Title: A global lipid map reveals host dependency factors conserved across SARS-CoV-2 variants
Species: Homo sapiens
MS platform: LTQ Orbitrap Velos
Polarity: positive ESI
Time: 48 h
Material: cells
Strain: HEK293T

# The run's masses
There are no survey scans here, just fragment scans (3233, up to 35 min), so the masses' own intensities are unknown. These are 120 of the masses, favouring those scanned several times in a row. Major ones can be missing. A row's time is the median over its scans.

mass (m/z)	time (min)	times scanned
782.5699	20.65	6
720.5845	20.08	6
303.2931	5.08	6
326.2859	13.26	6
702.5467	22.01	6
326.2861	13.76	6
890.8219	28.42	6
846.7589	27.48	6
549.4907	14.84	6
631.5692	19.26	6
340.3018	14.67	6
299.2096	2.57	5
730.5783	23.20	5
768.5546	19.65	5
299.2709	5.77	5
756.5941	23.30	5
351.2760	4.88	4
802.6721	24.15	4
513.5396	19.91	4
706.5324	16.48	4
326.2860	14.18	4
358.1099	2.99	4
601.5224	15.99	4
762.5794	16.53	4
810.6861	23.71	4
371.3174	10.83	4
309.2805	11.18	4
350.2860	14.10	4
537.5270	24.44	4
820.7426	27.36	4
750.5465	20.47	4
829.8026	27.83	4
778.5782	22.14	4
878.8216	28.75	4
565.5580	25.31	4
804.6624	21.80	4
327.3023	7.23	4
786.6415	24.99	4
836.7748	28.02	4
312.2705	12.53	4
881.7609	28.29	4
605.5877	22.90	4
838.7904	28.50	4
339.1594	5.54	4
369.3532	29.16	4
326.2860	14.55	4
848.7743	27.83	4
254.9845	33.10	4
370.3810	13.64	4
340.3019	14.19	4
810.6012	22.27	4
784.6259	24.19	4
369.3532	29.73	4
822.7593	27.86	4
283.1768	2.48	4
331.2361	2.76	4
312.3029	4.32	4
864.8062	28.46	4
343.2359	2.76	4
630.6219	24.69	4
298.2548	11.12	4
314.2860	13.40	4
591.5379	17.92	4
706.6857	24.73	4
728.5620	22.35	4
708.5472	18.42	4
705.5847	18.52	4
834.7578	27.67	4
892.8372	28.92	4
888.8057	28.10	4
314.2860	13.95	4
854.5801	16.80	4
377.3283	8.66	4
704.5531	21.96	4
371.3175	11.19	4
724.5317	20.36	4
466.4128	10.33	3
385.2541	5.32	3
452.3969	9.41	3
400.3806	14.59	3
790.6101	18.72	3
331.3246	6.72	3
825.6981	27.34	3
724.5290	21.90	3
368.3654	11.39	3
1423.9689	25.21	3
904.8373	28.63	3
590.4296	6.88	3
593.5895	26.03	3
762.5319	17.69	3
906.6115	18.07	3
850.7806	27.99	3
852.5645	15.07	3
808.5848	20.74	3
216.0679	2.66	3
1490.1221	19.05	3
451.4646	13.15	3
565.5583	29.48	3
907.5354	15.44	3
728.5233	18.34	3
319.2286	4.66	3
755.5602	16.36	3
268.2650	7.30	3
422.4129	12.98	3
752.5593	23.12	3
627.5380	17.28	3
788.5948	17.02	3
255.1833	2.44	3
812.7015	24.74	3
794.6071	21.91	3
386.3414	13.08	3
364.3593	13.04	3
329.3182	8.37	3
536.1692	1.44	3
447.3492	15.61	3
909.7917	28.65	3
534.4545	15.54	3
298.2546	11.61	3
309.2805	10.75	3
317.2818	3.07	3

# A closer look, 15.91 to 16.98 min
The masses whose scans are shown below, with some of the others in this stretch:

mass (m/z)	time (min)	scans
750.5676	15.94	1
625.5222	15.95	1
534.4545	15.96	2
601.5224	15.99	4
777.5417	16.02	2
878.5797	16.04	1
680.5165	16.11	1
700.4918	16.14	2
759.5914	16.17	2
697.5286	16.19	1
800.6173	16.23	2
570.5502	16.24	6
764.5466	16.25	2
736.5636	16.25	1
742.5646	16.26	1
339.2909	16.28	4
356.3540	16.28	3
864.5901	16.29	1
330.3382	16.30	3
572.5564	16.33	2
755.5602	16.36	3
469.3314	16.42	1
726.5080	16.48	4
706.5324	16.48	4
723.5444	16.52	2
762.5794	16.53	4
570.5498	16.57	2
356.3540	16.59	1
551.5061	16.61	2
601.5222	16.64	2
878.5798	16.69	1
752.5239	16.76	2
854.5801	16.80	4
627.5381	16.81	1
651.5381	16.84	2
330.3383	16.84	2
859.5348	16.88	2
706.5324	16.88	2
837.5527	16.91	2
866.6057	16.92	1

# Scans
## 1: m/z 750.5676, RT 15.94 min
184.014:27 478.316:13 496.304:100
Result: Tentative composition C40H81NO9P+. A better scan would help confirm this.

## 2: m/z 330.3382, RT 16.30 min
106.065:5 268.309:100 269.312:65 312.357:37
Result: Tentative composition C20H44NO2+. A better scan would help confirm this. Much of the strong signal is not assigned to this ion.

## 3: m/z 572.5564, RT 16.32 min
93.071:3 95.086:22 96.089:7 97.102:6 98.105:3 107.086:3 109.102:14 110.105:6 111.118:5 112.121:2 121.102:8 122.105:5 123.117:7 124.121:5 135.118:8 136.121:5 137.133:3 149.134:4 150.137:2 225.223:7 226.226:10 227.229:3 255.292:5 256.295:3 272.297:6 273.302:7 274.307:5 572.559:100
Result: Small ions: 149.134 C11H17+, 137.133 C10H17+, 135.118 C10H15+, 123.117 C9H15+, 121.102 C9H13+, 111.118 C8H15+, 109.102 C8H13+, 107.086 C8H11+, 97.102 C7H13+, 95.086 C7H11+, 93.071 C7H9+. No formula scored well. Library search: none.

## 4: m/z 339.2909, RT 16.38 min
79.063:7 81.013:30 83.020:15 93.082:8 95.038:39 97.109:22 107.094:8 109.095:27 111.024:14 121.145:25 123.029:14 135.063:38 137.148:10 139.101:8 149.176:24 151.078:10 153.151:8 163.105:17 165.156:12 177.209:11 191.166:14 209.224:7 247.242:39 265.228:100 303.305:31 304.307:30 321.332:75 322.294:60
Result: Composition C21H39O3+; not identified further. A better scan would help confirm this. Much of the strong signal is not assigned to this ion.

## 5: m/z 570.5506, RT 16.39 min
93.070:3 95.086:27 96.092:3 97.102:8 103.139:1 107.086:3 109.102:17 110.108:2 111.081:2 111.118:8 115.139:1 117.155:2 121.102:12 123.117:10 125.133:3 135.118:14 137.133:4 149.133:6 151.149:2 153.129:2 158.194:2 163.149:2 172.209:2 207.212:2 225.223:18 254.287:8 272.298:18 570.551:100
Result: Tentative composition C35H72NO4+. A better scan would help confirm this. (p = 0.54).
Annotated peaks:
93.070: C7H9+
95.086: C7H11+
97.102: C7H13+
107.086: C8H11+
109.102: C8H13+
111.081: C7H11O+
111.118: C8H15+
121.102: C9H13+
123.117: C9H15+
125.133: C9H17+
135.118: C10H15+
137.133: C10H17+
149.133: C11H17+
151.149: C11H19+
153.129: C10H17O+
163.149: C12H19+
207.212: C15H27+
225.223: C15H29O+
570.551: precursor

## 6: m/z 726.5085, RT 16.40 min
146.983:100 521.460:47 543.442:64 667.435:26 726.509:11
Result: C38H74NNaO8P+; most likely C38H74NO8P as [M+Na]+. No structure assigned. (p = 0.87).
Annotated peaks:
146.983: C2H5NaO4P+
521.460: C33H61O4+
667.435: C35H65NaO8P+ (loss of C3H9N)
726.509: precursor

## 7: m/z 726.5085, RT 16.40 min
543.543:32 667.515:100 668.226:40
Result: Tentative composition C38H74NNaO8P+. A better scan would help confirm this.

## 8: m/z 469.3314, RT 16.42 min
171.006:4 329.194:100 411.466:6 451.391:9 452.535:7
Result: Tentative composition C28H46NaO4+. A better scan would help confirm this. Much of the strong signal is not assigned to this ion.

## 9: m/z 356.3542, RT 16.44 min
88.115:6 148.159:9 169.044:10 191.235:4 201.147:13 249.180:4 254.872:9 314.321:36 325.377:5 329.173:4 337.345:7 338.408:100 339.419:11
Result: Composition C22H46NO2+; not identified further. Much of the strong signal is not assigned to this ion.

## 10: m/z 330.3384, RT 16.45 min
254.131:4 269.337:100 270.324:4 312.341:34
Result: Composition C20H44NO2+; not identified further. Much of the strong signal is not assigned to this ion.

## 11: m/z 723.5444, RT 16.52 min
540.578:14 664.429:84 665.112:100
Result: Composition C39H77N2NaO6P+; not identified further. A better scan would help confirm this. Much of the strong signal is not assigned to this ion.

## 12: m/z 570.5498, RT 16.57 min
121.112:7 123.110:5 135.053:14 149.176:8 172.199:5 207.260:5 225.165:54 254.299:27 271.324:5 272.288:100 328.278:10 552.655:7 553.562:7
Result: Tentative composition C35H72NO4+. A better scan would help confirm this. Much of the strong signal is not assigned to this ion.

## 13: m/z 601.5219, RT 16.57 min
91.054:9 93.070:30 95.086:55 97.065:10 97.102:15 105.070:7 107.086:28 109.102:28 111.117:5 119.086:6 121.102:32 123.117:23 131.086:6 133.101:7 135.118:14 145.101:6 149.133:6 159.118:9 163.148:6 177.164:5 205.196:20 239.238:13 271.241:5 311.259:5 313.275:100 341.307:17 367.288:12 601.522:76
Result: Tentative composition C39H69O4+.
Annotated peaks:
91.054: C7H7+
93.070: C7H9+
95.086: C7H11+
97.065: C6H9O+
97.102: C7H13+
105.070: C8H9+
107.086: C8H11+
109.102: C8H13+
111.117: C8H15+
119.086: C9H11+
121.102: C9H13+
123.117: C9H15+
131.086: C10H11+
133.101: C10H13+
135.118: C10H15+
145.101: C11H13+
149.133: C11H17+
159.118: C12H15+
163.148: C12H19+
177.164: C13H21+
205.196: C15H25+
239.238: C16H31O+
311.259: C19H35O3+
313.275: C19H37O3+
341.307: C21H41O3+
367.288: C22H39O4+
601.522: precursor

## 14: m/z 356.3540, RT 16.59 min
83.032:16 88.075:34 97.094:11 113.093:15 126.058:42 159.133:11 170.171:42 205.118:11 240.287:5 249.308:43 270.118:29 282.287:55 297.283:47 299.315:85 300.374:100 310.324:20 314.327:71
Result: Tentative composition C22H46NO2+. Much of the strong signal is not assigned to this ion.

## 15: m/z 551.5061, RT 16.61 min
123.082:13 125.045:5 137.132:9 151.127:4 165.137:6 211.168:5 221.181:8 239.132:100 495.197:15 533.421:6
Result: Tentative composition C35H67O4+. A better scan would help confirm this. Much of the strong signal is not assigned to this ion.

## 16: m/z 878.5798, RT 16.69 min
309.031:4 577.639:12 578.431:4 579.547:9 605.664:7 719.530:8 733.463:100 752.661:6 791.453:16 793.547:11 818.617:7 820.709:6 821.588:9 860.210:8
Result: Tentative composition C45H85NO13P+.

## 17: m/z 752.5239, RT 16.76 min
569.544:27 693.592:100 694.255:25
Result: Composition C40H76NNaO8P+; not identified further. A better scan would help confirm this. Much of the strong signal is not assigned to this ion.

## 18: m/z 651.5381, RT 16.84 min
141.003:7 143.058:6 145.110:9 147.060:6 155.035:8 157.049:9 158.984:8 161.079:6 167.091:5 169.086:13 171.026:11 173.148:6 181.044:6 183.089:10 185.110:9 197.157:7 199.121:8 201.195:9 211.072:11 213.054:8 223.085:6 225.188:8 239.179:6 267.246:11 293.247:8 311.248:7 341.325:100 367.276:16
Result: Tentative composition C43H71O4+. A better scan would help confirm this. Much of the strong signal is not assigned to this ion.

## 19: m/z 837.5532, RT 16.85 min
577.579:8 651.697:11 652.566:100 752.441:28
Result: A weak lead: PI 34:1, C43H81O13P, [M+H]+. Another ion of the same compound would help confirm this. (p = 0.56)

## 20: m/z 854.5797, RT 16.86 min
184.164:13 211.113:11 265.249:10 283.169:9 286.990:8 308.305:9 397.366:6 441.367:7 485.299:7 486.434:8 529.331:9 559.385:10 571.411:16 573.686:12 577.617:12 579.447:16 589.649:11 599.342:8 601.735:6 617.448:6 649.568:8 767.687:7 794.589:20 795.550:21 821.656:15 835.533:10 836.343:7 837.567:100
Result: Tentative composition C43H85NO13P+.

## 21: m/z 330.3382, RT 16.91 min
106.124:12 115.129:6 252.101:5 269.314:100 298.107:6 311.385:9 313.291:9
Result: Tentative composition C20H44NO2+. Much of the strong signal is not assigned to this ion.

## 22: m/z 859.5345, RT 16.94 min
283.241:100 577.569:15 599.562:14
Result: Elutes with scan 19, and the two masses fit one molecule, C43H81O13P, as [M+H]+ there and [M+Na]+ here. Likely the lipid PI 34:1 (C43H81O13P, [M+Na]+). A better scan would help confirm this. (p = 0.73).
Annotated peaks:
599.562: C37H75O5+

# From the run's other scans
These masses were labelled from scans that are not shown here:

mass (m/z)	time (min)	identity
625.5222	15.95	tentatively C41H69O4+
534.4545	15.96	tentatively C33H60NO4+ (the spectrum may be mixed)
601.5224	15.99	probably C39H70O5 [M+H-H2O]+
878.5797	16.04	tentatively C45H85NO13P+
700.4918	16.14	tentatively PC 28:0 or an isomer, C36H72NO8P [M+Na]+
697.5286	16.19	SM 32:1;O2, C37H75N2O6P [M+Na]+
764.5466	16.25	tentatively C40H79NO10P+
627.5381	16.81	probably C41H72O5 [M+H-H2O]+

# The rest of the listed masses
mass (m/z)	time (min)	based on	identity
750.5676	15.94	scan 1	tentatively C40H81NO9P+
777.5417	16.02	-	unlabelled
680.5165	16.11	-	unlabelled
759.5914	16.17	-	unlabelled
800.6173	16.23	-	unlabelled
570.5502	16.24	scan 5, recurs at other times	tentatively C35H72NO4+ (perhaps background, or a peak's tail)
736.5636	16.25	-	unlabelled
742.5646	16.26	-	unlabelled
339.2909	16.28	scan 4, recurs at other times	probably C21H39O3+ (the spectrum may be mixed) (perhaps background, or a peak's tail)
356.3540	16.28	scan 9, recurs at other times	probably C22H46NO2+ (the spectrum may be mixed) (perhaps background, or a peak's tail)
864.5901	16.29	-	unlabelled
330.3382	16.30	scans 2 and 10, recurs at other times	tentatively C20H44NO2+ (the spectrum may be mixed) (perhaps background, or a peak's tail)
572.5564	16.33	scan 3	unlabelled
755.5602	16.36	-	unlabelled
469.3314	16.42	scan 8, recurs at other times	tentatively C28H46NaO4+ (the spectrum may be mixed) (perhaps background, or a peak's tail)
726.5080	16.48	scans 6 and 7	probably C38H74NO8P [M+Na]+
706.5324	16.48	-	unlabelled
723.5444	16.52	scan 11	probably C39H77N2NaO6P+ (the spectrum may be mixed)
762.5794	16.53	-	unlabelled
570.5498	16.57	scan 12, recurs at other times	tentatively C35H72NO4+ (the spectrum may be mixed) (perhaps background, or a peak's tail)
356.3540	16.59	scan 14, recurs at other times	tentatively C22H46NO2+ (the spectrum may be mixed) (perhaps background, or a peak's tail)
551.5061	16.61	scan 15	tentatively C35H67O4+ (the spectrum may be mixed)
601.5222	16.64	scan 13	tentatively C39H69O4+
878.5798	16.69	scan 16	tentatively C45H85NO13P+
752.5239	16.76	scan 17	probably C40H76NNaO8P+ (the spectrum may be mixed)
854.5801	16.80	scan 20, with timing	probably [M+NH4]+ of the molecule that gives 859.5348 (likely PI 34:1)
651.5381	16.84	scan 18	tentatively C43H71O4+ (the spectrum may be mixed)
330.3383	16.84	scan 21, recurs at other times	tentatively C20H44NO2+ (the spectrum may be mixed) (perhaps background, or a peak's tail)
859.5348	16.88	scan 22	likely PI 34:1, C43H81O13P [M+Na]+
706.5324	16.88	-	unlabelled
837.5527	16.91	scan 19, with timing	probably [M+H]+ of the molecule that gives 859.5348 (likely PI 34:1)
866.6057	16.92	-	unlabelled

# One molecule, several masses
- At 16.88 min, 3 masses probably come from one molecule, likely PI 34:1 (C43H81O13P): 859.5348 [M+Na]+, 837.5527 [M+H]+ and 854.5801 [M+NH4]+.